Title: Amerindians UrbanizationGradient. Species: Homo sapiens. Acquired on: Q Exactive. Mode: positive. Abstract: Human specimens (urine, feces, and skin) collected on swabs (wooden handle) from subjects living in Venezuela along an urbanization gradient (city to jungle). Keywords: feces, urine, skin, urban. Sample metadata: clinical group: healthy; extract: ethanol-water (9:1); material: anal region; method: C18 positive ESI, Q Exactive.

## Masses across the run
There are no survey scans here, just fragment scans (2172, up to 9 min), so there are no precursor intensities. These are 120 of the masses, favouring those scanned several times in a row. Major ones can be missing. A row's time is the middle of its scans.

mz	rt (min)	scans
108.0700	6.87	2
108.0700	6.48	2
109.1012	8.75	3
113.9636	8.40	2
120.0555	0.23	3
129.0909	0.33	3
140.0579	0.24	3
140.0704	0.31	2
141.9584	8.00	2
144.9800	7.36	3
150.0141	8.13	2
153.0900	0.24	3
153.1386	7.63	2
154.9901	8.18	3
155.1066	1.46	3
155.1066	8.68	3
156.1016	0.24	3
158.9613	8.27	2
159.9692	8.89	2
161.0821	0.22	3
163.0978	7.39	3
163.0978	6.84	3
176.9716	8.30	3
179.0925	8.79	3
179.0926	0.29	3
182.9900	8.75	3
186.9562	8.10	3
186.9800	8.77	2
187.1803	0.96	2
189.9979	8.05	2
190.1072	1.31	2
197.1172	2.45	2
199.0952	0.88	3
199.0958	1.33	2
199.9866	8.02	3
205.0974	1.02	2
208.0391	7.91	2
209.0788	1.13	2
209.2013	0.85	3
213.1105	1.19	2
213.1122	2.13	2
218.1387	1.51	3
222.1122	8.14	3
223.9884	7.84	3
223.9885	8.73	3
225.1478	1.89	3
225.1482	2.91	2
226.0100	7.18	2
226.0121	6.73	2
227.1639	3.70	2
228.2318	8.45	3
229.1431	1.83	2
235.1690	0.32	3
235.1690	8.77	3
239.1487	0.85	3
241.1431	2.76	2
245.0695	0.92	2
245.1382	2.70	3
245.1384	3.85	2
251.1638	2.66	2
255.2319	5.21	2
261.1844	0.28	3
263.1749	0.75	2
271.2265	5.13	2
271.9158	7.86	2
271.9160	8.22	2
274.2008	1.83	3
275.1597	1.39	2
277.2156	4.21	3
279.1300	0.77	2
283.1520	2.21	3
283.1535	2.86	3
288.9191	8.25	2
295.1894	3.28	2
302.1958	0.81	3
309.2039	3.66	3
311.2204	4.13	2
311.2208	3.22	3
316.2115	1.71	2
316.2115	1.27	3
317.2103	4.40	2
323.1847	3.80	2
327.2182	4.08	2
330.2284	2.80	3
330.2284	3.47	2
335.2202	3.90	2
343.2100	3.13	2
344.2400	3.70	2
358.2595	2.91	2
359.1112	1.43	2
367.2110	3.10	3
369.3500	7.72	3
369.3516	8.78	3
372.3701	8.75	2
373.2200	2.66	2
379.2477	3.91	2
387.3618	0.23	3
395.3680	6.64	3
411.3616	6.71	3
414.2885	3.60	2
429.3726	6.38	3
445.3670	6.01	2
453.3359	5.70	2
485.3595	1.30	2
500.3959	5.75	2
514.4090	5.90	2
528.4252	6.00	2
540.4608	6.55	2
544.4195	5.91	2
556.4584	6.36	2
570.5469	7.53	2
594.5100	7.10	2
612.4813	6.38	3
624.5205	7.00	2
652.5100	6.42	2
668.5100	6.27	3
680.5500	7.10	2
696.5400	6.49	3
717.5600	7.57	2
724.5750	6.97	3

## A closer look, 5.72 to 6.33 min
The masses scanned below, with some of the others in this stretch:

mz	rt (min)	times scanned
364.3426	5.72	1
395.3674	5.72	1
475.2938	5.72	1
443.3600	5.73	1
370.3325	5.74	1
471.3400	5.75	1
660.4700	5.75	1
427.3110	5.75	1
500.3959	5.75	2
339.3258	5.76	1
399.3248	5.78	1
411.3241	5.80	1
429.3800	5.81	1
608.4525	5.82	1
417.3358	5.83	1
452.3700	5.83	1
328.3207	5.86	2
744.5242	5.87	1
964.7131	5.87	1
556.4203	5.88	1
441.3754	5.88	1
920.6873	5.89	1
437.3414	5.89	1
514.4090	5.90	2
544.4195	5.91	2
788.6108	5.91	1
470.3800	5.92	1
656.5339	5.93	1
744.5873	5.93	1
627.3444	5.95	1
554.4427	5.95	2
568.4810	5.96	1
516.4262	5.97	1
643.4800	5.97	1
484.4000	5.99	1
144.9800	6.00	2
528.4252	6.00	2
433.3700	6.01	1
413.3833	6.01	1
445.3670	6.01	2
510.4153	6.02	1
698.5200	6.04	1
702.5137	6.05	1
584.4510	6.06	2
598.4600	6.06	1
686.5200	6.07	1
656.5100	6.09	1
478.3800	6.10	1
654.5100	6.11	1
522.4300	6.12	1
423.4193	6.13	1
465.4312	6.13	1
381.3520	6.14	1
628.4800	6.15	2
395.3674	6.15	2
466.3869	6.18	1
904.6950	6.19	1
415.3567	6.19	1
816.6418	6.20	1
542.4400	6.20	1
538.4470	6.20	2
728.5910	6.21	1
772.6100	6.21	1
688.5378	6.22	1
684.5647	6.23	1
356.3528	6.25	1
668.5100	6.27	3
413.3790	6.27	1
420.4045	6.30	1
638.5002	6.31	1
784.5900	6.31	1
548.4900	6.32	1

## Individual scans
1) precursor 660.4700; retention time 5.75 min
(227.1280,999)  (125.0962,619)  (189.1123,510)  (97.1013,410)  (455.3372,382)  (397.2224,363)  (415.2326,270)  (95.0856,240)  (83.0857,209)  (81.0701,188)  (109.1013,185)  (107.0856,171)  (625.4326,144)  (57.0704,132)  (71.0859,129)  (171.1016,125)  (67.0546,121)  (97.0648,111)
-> Ion C35H66NO10+, likely [M+NH4]+ of C35H62O10; structure open. (p = 0.97).
Peaks: 57.0704: C4H9+ | 67.0546: C5H7+ | 71.0859: C5H11+ | 81.0701: C6H9+ | 83.0857: C6H11+ | 95.0856: C7H11+ | 97.0648: C6H9O+ | 97.1013: C7H13+ | 107.0856: C8H11+ | 109.1013: C8H13+ | 171.1016: C9H15O3+ | 189.1123: C9H17O4+ | 227.1280: C12H19O4+ | 415.2326: C21H35O8+ | 455.3372: C26H47O6+ | 625.4326: C35H61O9+ (H2O + NH3 lost)

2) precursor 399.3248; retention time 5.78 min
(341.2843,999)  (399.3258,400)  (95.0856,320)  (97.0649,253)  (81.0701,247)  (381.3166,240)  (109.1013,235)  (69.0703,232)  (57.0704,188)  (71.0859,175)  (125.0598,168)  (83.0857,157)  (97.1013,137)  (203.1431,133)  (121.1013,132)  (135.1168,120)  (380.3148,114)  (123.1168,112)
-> The ion is C27H43O2+. (p = 1.00).
Peaks: 57.0704: C4H9+ | 69.0703: C5H9+ | 71.0859: C5H11+ | 81.0701: C6H9+ | 83.0857: C6H11+ | 95.0856: C7H11+ | 97.0649: C6H9O+ | 97.1013: C7H13+ | 109.1013: C8H13+ | 123.1168: C9H15+ | 125.0598: C7H9O2+ | 135.1168: C10H15+ | 203.1431: C14H19O+ | 341.2843: C24H37O+ (C3H6O lost) | 381.3166: C27H41O+ (H2O lost) | 399.3258: C27H43O2+ (precursor)

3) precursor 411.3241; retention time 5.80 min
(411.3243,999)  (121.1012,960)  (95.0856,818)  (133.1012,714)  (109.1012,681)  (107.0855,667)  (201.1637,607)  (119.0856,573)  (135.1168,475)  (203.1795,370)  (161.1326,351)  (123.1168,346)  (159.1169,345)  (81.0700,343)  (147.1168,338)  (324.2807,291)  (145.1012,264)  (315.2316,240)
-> The ion is C28H43O2+. (p = 1.00).
Peaks: 81.0700: C6H9+ | 95.0856: C7H11+ | 107.0855: C8H11+ | 109.1012: C8H13+ | 119.0856: C9H11+ | 123.1168: C9H15+ | 135.1168: C10H15+ | 145.1012: C11H13+ | 147.1168: C11H15+ | 159.1169: C12H15+ | 161.1326: C12H17+ | 201.1637: C15H21+ | 203.1795: C15H23+ | 315.2316: C21H31O2+ (C7H12 lost) | 324.2807: C24H36+• | 411.3243: C28H43O2+ (precursor)

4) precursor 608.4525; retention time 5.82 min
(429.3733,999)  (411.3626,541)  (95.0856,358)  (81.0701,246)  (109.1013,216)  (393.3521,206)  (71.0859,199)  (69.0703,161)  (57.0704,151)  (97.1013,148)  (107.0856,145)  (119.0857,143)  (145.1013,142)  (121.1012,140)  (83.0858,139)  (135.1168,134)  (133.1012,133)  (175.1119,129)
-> Ion C35H62NO7+, likely [M+NH4]+ of C35H58O7; structure open. (p = 0.98). Class: Steroids and steroid derivatives.
Peaks: 57.0704: C4H9+ | 69.0703: C5H9+ | 71.0859: C5H11+ | 81.0701: C6H9+ | 83.0858: C6H11+ | 95.0856: C7H11+ | 97.1013: C7H13+ | 107.0856: C8H11+ | 109.1013: C8H13+ | 119.0857: C9H11+ | 135.1168: C10H15+ | 145.1013: C11H13+ | 175.1119: C12H15O+ | 411.3626: C29H47O+ | 429.3733: C29H49O2+

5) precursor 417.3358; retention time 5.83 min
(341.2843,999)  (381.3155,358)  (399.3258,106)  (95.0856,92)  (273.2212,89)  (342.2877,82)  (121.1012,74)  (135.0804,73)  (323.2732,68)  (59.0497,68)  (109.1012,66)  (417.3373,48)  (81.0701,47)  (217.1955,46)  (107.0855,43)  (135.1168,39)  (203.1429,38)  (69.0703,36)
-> The ion is C27H45O3+. (p = 1.00).
Peaks: 59.0497: C3H7O+ | 81.0701: C6H9+ | 95.0856: C7H11+ | 107.0855: C8H11+ | 109.1012: C8H13+ | 135.0804: C9H11O+ | 217.1955: C16H25+ | 273.2212: C19H29O+ | 323.2732: C24H35+ | 341.2843: C24H37O+ (C3H8O2 lost) | 381.3155: C27H41O+ (2 H2O lost) | 399.3258: C27H43O2+ (H2O lost) | 417.3373: C27H45O3+ (precursor)

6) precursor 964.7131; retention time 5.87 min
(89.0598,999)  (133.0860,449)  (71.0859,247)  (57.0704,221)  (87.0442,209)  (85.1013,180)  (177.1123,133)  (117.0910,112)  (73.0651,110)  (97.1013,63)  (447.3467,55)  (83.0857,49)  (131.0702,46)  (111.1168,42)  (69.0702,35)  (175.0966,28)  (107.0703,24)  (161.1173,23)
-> Ion C48H102NO17+, likely [M+NH4]+ of C48H98O17; structure open. (p = 0.96).
Peaks: 57.0704: C4H9+ | 71.0859: C5H11+ | 73.0651: C4H9O+ | 83.0857: C6H11+ | 85.1013: C6H13+ | 87.0442: C4H7O2+ | 89.0598: C4H9O2+ | 97.1013: C7H13+ | 111.1168: C8H15+ | 117.0910: C6H13O2+ | 131.0702: C6H11O3+ | 177.1123: C8H17O4+ | 447.3467: C28H47O4+

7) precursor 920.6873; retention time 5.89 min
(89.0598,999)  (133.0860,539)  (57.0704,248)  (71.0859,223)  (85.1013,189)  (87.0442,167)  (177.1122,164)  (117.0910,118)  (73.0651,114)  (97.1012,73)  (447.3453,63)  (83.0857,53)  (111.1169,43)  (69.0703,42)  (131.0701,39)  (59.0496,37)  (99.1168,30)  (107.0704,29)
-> Ion C46H98NO16+, likely [M+NH4]+ of C46H94O16; structure open. (p = 0.93). Class: Organooxygen compounds.
Peaks: 57.0704: C4H9+ | 69.0703: C5H9+ | 71.0859: C5H11+ | 73.0651: C4H9O+ | 83.0857: C6H11+ | 85.1013: C6H13+ | 87.0442: C4H7O2+ | 89.0598: C4H9O2+ | 97.1012: C7H13+ | 111.1169: C8H15+ | 117.0910: C6H13O2+ | 177.1122: C8H17O4+ | 447.3453: C28H47O4+

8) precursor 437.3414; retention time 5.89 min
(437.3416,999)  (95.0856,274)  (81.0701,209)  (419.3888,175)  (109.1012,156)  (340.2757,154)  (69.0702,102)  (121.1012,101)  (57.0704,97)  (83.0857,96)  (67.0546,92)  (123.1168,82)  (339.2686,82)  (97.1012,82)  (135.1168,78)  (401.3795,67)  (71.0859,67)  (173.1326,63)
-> The ion is C30H45O2+. (p = 0.95).
Peaks: 57.0704: C4H9+ | 67.0546: C5H7+ | 69.0702: C5H9+ | 71.0859: C5H11+ | 81.0701: C6H9+ | 83.0857: C6H11+ | 95.0856: C7H11+ | 97.1012: C7H13+ | 109.1012: C8H13+ | 123.1168: C9H15+ | 135.1168: C10H15+ | 173.1326: C13H17+ | 339.2686: C24H35O+ (C6H10O lost) | 340.2757: C24H36O+• | 437.3416: C30H45O2+ (precursor)

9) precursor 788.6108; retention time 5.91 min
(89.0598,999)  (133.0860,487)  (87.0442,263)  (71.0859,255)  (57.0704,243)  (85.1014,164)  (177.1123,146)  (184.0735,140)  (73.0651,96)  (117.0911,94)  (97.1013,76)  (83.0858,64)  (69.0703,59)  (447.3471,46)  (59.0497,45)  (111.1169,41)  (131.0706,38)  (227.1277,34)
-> Ion C40H86NO13+, likely [M+NH4]+ of C40H82O13; structure open. (p = 0.99).
Peaks: 57.0704: C4H9+ | 59.0497: C3H7O+ | 69.0703: C5H9+ | 71.0859: C5H11+ | 73.0651: C4H9O+ | 83.0858: C6H11+ | 85.1014: C6H13+ | 87.0442: C4H7O2+ | 89.0598: C4H9O2+ | 97.1013: C7H13+ | 111.1169: C8H15+ | 117.0911: C6H13O2+ | 177.1123: C8H17O4+

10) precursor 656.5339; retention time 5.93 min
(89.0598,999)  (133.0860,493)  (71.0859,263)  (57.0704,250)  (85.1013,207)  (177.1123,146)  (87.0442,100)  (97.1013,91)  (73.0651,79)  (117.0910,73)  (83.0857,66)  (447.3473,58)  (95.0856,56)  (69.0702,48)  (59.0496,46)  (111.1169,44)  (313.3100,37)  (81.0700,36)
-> [M+NH4]+ of C34H70O10; probably CCCCCCCCCCCCCCCCOCCOCCOCCOCCOCCOCCOCCOCCOCCO or a near isomer. (p = 0.70). Class: Organooxygen compounds.
Peaks: 57.0704: C4H9+ | 59.0496: C3H7O+ | 69.0702: C5H9+ | 71.0859: C5H11+ | 73.0651: C4H9O+ | 83.0857: C6H11+ | 85.1013: C6H13+ | 87.0442: C4H7O2+ | 95.0856: C7H11+ | 97.1013: C7H13+ | 111.1169: C8H15+ | 117.0910: C6H13O2+

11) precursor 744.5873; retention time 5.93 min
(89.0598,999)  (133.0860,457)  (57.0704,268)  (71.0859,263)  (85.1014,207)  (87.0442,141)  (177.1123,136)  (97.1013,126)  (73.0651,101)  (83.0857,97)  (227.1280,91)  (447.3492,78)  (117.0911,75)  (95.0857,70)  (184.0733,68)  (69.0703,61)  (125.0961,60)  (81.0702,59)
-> [M+NH4]+ of C38H78O12; a weak lead is CCCCCCCCCCCCCCCCOCCOCCOCCOCCOCCOCCOCCOCCOCCOCCOCCO or something close to it. (p = 0.62).
Peaks: 57.0704: C4H9+ | 69.0703: C5H9+ | 71.0859: C5H11+ | 73.0651: C4H9O+ | 81.0702: C6H9+ | 83.0857: C6H11+ | 85.1014: C6H13+ | 87.0442: C4H7O2+ | 89.0598: C4H9O2+ | 95.0857: C7H11+ | 97.1013: C7H13+ | 117.0911: C6H13O2+ | 177.1123: C8H17O4+ | 227.1280: C12H19O4+

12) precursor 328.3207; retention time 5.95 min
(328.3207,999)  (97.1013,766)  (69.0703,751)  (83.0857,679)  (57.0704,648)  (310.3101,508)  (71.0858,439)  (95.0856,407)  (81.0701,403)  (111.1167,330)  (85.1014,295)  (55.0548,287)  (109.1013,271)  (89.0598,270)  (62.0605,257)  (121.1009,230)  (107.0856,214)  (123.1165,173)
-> The ion is C20H42NO2+. (p = 1.00). Class: Fatty Acyls.
Peaks: 55.0548: C4H7+ | 57.0704: C4H9+ | 62.0605: C2H8NO+ | 69.0703: C5H9+ | 71.0858: C5H11+ | 81.0701: C6H9+ | 83.0857: C6H11+ | 85.1014: C6H13+ | 95.0856: C7H11+ | 97.1013: C7H13+ | 107.0856: C8H11+ | 109.1013: C8H13+ | 111.1167: C8H15+ | 123.1165: C9H15+ | 310.3101: C20H40NO+ (H2O lost) | 328.3207: C20H42NO2+ (precursor)

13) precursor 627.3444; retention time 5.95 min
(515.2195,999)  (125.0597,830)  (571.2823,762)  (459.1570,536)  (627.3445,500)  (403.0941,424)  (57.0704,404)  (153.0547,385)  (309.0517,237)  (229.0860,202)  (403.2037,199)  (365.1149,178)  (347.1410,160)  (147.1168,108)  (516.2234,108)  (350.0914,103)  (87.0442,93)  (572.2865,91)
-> Ion C36H52O7P+, likely [M+H]+ of C36H51O7P; structure open. (p = 0.79).
Peaks: 57.0704: C4H9+ | 87.0442: C4H7O2+ | 125.0597: C7H9O2+ | 147.1168: C11H15+ | 153.0547: C8H9O3+ | 229.0860: C14H13O3+ | 309.0517: C14H14O6P+ | 347.1410: C19H24O4P+ | 350.0914: C17H19O6P+• | 365.1149: C18H22O6P+ | 403.0941: C20H20O7P+ | 403.2037: C23H32O4P+ | 459.1570: C24H28O7P+ | 515.2195: C28H36O7P+ | 571.2823: C32H44O7P+ (C4H8 lost) | 627.3445: C36H52O7P+ (precursor)

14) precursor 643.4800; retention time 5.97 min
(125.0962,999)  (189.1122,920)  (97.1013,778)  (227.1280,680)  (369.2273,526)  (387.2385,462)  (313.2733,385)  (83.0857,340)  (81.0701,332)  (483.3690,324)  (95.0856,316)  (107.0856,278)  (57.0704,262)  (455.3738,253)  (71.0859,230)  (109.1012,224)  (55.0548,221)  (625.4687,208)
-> Ion C36H67O9+, likely [M+H]+ of C36H66O9; structure open. (p = 0.98).
Peaks: 55.0548: C4H7+ | 57.0704: C4H9+ | 71.0859: C5H11+ | 81.0701: C6H9+ | 83.0857: C6H11+ | 95.0856: C7H11+ | 97.1013: C7H13+ | 107.0856: C8H11+ | 109.1012: C8H13+ | 189.1122: C9H17O4+ | 227.1280: C12H19O4+ | 313.2733: C19H37O3+ | 369.2273: C20H33O6+ | 387.2385: C20H35O7+ | 455.3738: C27H51O5+ | 483.3690: C28H51O6+ | 625.4687: C36H65O8+ (H2O lost)

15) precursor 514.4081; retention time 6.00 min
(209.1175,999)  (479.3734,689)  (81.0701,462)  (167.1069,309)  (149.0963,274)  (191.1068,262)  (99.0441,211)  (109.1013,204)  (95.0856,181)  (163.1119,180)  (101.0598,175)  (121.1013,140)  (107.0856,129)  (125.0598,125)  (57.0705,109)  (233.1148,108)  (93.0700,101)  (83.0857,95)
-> Ion C29H56NO6+, likely [M+NH4]+ of C29H52O6; structure open. (p = 0.99).
Peaks: 57.0705: C4H9+ | 81.0701: C6H9+ | 83.0857: C6H11+ | 93.0700: C7H9+ | 95.0856: C7H11+ | 99.0441: C5H7O2+ | 101.0598: C5H9O2+ | 107.0856: C8H11+ | 109.1013: C8H13+ | 125.0598: C7H9O2+ | 149.0963: C10H13O+ | 163.1119: C11H15O+ | 167.1069: C10H15O2+ | 191.1068: C12H15O2+ | 209.1175: C12H17O3+ | 479.3734: C29H51O5+ (H2O + NH3 lost)

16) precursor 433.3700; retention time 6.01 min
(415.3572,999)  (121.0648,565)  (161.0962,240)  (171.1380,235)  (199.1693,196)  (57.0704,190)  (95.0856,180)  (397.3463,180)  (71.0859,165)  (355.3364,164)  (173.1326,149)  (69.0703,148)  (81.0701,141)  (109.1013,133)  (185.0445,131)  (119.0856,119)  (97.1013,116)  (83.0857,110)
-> C28H49O3+ fits the precursor's mass; [M+H]+ of C28H48O3. Structure not assigned.
Peaks: 57.0704: C4H9+ | 69.0703: C5H9+ | 71.0859: C5H11+ | 81.0701: C6H9+ | 83.0857: C6H11+ | 95.0856: C7H11+ | 97.1013: C7H13+ | 109.1013: C8H13+ | 119.0856: C9H11+ | 121.0648: C8H9O+ | 161.0962: C11H13O+ | 171.1380: C10H19O2+ | 173.1326: C13H17+ | 199.1693: C12H23O2+ | 355.3364: C26H43+ (C2H6O3 lost) | 397.3463: C28H45O+ (2 H2O lost) | 415.3572: C28H47O2+ (H2O lost)

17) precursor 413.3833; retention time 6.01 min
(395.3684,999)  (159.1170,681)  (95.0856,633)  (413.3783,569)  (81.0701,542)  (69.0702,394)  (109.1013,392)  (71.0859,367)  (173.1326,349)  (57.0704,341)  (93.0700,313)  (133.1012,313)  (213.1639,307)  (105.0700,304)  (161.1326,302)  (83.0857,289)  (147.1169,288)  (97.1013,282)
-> Low-mass fragments fit 173.1326 C13H17+, 161.1326 C12H17+, 159.1170 C12H15+, 147.1169 C11H15+, 109.1013 C8H13+, 105.0700 C8H9+, 97.1013 C7H13+, 95.0856 C7H11+, 93.0700 C7H9+, 83.0857 C6H11+, 81.0701 C6H9+, 71.0859 C5H11+, 69.0702 C5H9+, 57.0704 C4H9+. Formula: undetermined. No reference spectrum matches.

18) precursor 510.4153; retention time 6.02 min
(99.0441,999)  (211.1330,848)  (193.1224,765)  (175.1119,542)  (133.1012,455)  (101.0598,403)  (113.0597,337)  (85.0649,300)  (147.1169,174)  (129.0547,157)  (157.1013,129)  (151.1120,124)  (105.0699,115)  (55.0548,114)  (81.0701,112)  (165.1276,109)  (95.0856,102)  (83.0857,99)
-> Ion C30H56NO5+, likely [M+NH4]+ of C30H52O5; structure open. (p = 0.92).
Peaks: 55.0548: C4H7+ | 81.0701: C6H9+ | 83.0857: C6H11+ | 85.0649: C5H9O+ | 95.0856: C7H11+ | 99.0441: C5H7O2+ | 101.0598: C5H9O2+ | 105.0699: C8H9+ | 113.0597: C6H9O2+ | 129.0547: C6H9O3+ | 147.1169: C11H15+ | 151.1120: C10H15O+ | 157.1013: C12H13+ | 165.1276: C11H17O+ | 175.1119: C12H15O+ | 193.1224: C12H17O2+ | 211.1330: C12H19O3+

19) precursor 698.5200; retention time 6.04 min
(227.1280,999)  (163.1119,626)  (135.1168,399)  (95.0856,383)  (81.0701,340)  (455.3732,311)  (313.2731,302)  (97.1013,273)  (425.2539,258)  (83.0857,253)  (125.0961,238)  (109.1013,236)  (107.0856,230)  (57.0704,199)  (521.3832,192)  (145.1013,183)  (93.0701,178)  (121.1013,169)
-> Ion C39H72NO9+, likely [M+NH4]+ of C39H68O9; structure open. (p = 0.99).
Peaks: 57.0704: C4H9+ | 81.0701: C6H9+ | 83.0857: C6H11+ | 93.0701: C7H9+ | 95.0856: C7H11+ | 97.1013: C7H13+ | 107.0856: C8H11+ | 109.1013: C8H13+ | 135.1168: C10H15+ | 145.1013: C11H13+ | 163.1119: C11H15O+ | 227.1280: C12H19O4+ | 313.2731: C19H37O3+ | 425.2539: C23H37O7+ | 455.3732: C27H51O5+ | 521.3832: C31H53O6+

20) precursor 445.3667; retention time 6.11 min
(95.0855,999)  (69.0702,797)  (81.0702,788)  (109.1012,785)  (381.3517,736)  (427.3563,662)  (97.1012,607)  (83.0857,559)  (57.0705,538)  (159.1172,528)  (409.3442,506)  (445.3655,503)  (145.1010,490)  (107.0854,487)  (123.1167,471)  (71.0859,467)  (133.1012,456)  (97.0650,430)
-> The ion is C29H49O3+. (p = 1.00).
Peaks: 57.0705: C4H9+ | 69.0702: C5H9+ | 71.0859: C5H11+ | 81.0702: C6H9+ | 83.0857: C6H11+ | 95.0855: C7H11+ | 97.0650: C6H9O+ | 97.1012: C7H13+ | 107.0854: C8H11+ | 109.1012: C8H13+ | 123.1167: C9H15+ | 145.1010: C11H13+ | 159.1172: C12H15+ | 381.3517: C28H45+ (CH2O2 + H2O lost) | 427.3563: C29H47O2+ (H2O lost) | 445.3655: C29H49O3+ (precursor)

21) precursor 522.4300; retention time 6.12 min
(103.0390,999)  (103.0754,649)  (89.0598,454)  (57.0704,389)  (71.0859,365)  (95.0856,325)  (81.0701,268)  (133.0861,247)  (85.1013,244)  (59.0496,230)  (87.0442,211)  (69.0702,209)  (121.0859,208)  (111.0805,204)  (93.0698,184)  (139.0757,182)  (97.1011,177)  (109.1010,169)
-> Low-mass fragments fit 109.1010 C8H13+, 103.0390 C4H7O3+, 97.1011 C7H13+, 95.0856 C7H11+, 93.0698 C7H9+, 89.0598 C4H9O2+, 87.0442 C4H7O2+, 85.1013 C6H13+, 81.0701 C6H9+, 71.0859 C5H11+, 69.0702 C5H9+, 59.0496 C3H7O+, 57.0704 C4H9+. Often a marker: 89.0598 (polyethylene glycol unit); isomers are possible. Formula: undetermined. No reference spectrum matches.

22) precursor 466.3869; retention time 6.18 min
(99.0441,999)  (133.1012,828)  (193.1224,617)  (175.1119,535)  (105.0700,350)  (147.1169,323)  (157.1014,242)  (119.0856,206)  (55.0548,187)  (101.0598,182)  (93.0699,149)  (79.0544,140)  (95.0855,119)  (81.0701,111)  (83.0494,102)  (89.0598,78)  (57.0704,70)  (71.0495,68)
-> Ion C28H52NO4+, likely [M+NH4]+ of C28H48O4; structure open. (p = 0.96).
Peaks: 55.0548: C4H7+ | 57.0704: C4H9+ | 71.0495: C4H7O+ | 79.0544: C6H7+ | 81.0701: C6H9+ | 83.0494: C5H7O+ | 93.0699: C7H9+ | 95.0855: C7H11+ | 99.0441: C5H7O2+ | 101.0598: C5H9O2+ | 105.0700: C8H9+ | 119.0856: C9H11+ | 147.1169: C11H15+ | 157.1014: C12H13+ | 175.1119: C12H15O+ | 193.1224: C12H17O2+

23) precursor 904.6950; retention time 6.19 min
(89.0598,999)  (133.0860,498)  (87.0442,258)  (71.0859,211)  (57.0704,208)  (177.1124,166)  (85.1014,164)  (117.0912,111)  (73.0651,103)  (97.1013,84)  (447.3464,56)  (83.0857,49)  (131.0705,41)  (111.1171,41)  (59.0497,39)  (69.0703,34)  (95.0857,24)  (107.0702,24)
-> Ion C46H98NO15+, likely [M+NH4]+ of C46H94O15; structure open. (p = 0.93). Class: Organooxygen compounds.
Peaks: 57.0704: C4H9+ | 71.0859: C5H11+ | 73.0651: C4H9O+ | 83.0857: C6H11+ | 85.1014: C6H13+ | 87.0442: C4H7O2+ | 89.0598: C4H9O2+ | 97.1013: C7H13+ | 111.1171: C8H15+ | 117.0912: C6H13O2+ | 131.0705: C6H11O3+ | 177.1124: C8H17O4+ | 447.3464: C28H47O4+
Structure candidates for C46H94O15 [M+NH4]+, most likely first: 0.49 CCCCCCCCCCCCCCCCCCOCCOCCOCCOCCOCCOCCOCCOCCOCCOCCOCCOCCOCCOCCO | 0.51 not listed

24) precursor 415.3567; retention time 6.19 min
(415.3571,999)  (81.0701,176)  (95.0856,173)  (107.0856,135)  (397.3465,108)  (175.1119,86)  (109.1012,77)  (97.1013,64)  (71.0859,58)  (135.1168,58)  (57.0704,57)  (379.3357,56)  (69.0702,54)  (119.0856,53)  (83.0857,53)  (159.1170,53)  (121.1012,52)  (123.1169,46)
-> Ion C28H47O2+, likely [M+H]+ of C28H46O2; structure open. (p = 0.85).
Peaks: 57.0704: C4H9+ | 69.0702: C5H9+ | 71.0859: C5H11+ | 81.0701: C6H9+ | 83.0857: C6H11+ | 95.0856: C7H11+ | 97.1013: C7H13+ | 107.0856: C8H11+ | 109.1012: C8H13+ | 119.0856: C9H11+ | 123.1169: C9H15+ | 135.1168: C10H15+ | 159.1170: C12H15+ | 175.1119: C12H15O+ | 379.3357: C28H43+ (2 H2O lost) | 397.3465: C28H45O+ (H2O lost) | 415.3571: C28H47O2+ (precursor)
Structure candidates for C28H46O2 [M+H]+, most likely first: 0.12 7-Ketocampesterol, CC(C)C(C)CCC(C)C1CCC2C3C(=O)C=C4CC(O)CCC4(C)C3CCC12C | 0.10 CC(C)C(C)CCC(C)C1CCC2C3C(C=O)=C4CC(O)CCC4(C)C3CCC12C | 0.04 5a-Campestan-3,6-dion, CC(C)C(C)CCC(C)C1CCC2C3CC(=O)C4CC(=O)CCC4(C)C3CCC12C | 0.04 CCC(CCCC1CCC2C3C(=O)C=C4CC(O)CCC4(C)C3CCC12C)C(C)C | 0.03 CC(CCCC(C)(C)C)C1CCC2C3C(=O)C=C4CC(O)CCC4(C)C3CCC12C | 0.67 not listed

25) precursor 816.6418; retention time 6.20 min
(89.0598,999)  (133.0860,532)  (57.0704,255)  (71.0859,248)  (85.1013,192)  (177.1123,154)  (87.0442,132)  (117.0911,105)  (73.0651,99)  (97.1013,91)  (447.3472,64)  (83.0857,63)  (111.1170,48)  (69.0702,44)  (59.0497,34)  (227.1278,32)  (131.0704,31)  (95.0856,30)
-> Ion C42H90NO13+, likely [M+NH4]+ of C42H86O13; structure open. (p = 0.96).
Peaks: 57.0704: C4H9+ | 69.0702: C5H9+ | 71.0859: C5H11+ | 73.0651: C4H9O+ | 83.0857: C6H11+ | 85.1013: C6H13+ | 87.0442: C4H7O2+ | 89.0598: C4H9O2+ | 97.1013: C7H13+ | 111.1170: C8H15+ | 117.0911: C6H13O2+ | 177.1123: C8H17O4+ | 447.3472: C28H47O4+
Structure candidates for C42H86O13 [M+NH4]+, most likely first: 0.49 CCCCCCCCCCCCCCCCCCOCCOCCOCCOCCOCCOCCOCCOCCOCCOCCOCCOCCO | 0.51 not listed

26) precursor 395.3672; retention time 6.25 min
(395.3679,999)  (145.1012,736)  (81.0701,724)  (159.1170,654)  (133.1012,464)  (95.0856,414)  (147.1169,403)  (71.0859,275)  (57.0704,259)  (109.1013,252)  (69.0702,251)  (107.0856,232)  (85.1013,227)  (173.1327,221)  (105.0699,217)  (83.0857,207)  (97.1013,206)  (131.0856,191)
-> Ion C29H47+, likely [M+H-2H2O]+ of C29H50O2; structure open. (p = 0.86). Class: Steroids and steroid derivatives.
Peaks: 57.0704: C4H9+ | 69.0702: C5H9+ | 71.0859: C5H11+ | 81.0701: C6H9+ | 83.0857: C6H11+ | 85.1013: C6H13+ | 95.0856: C7H11+ | 97.1013: C7H13+ | 105.0699: C8H9+ | 107.0856: C8H11+ | 109.1013: C8H13+ | 131.0856: C10H11+ | 145.1012: C11H13+ | 147.1169: C11H15+ | 159.1170: C12H15+ | 173.1327: C13H17+ | 395.3679: C29H47+ (precursor)

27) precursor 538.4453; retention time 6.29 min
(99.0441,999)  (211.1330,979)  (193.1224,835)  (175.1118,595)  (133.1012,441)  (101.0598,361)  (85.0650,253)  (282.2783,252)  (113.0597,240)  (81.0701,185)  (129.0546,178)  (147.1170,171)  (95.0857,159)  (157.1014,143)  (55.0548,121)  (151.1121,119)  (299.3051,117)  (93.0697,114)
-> Tentative composition C32H60NO5+. (p = 0.86).
Peaks: 55.0548: C4H7+ | 81.0701: C6H9+ | 85.0650: C5H9O+ | 93.0697: C7H9+ | 95.0857: C7H11+ | 99.0441: C5H7O2+ | 101.0598: C5H9O2+ | 113.0597: C6H9O2+ | 129.0546: C6H9O3+ | 147.1170: C11H15+ | 151.1121: C10H15O+ | 157.1014: C12H13+ | 175.1118: C12H15O+ | 193.1224: C12H17O2+ | 211.1330: C12H19O3+ | 282.2783: C18H36NO+

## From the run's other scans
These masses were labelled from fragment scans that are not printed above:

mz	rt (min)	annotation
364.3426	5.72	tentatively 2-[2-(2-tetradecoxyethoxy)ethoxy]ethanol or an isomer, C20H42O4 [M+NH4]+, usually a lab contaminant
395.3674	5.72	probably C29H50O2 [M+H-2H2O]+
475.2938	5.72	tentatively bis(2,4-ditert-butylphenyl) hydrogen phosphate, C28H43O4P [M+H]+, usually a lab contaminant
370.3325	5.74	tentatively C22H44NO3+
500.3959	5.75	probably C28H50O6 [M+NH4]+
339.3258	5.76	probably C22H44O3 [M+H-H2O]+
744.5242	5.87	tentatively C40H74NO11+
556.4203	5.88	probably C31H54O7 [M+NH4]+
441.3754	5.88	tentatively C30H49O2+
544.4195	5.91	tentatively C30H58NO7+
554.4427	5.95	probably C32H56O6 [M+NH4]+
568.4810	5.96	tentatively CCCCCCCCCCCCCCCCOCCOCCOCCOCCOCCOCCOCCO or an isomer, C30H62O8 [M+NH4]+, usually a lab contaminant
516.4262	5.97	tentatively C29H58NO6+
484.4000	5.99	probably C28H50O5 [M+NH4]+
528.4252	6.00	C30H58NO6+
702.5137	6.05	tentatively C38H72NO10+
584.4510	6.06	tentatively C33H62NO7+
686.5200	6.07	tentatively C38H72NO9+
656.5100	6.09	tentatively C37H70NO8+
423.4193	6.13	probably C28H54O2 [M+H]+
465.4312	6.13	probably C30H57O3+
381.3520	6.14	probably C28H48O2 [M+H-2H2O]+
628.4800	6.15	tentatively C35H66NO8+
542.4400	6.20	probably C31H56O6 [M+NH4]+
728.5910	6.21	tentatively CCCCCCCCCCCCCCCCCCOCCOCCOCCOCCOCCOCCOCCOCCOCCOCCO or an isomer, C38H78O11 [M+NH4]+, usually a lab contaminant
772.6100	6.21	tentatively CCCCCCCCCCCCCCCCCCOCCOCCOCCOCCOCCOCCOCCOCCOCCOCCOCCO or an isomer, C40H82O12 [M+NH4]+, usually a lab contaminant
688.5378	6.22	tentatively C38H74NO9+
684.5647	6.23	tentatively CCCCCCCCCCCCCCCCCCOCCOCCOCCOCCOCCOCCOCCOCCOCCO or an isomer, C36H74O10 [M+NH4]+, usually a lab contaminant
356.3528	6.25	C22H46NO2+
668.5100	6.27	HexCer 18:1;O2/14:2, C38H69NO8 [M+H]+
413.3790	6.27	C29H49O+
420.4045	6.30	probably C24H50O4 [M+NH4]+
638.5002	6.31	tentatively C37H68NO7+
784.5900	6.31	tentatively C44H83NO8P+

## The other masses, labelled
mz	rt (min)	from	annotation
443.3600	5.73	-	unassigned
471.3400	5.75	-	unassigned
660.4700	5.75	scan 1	probably C35H62O10 [M+NH4]+
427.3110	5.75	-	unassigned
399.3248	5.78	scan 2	C27H43O2+
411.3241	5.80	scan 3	C28H43O2+
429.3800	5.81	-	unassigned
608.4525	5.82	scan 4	probably C35H58O7 [M+NH4]+
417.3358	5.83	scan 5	C27H45O3+
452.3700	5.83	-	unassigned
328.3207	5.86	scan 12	C20H42NO2+
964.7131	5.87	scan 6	probably C48H98O17 [M+NH4]+
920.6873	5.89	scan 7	probably C46H94O16 [M+NH4]+
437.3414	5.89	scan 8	C30H45O2+
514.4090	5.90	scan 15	probably C29H52O6 [M+NH4]+
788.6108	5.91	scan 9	probably C40H82O13 [M+NH4]+
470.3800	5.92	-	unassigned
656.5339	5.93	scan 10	likely CCCCCCCCCCCCCCCCOCCOCCOCCOCCOCCOCCOCCOCCOCCO or an isomer, C34H70O10 [M+NH4]+, usually a lab contaminant
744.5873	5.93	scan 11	tentatively CCCCCCCCCCCCCCCCOCCOCCOCCOCCOCCOCCOCCOCCOCCOCCOCCO or an isomer, C38H78O12 [M+NH4]+, usually a lab contaminant
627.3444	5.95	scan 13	probably C36H51O7P [M+H]+
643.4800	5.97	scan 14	probably C36H66O9 [M+H]+
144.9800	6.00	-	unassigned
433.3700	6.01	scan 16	probably C28H48O3 [M+H]+
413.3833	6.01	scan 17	unassigned
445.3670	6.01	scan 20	C29H49O3+
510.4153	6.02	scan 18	probably C30H52O5 [M+NH4]+
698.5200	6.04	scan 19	probably C39H68O9 [M+NH4]+
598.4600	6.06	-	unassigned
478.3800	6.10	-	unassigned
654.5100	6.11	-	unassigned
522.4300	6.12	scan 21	unassigned
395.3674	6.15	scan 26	probably C29H50O2 [M+H-2H2O]+
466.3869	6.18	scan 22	probably C28H48O4 [M+NH4]+
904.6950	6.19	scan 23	probably C46H94O15 [M+NH4]+
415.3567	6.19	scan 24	probably C28H46O2 [M+H]+
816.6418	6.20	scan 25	probably C42H86O13 [M+NH4]+
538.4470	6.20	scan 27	tentatively C32H60NO5+
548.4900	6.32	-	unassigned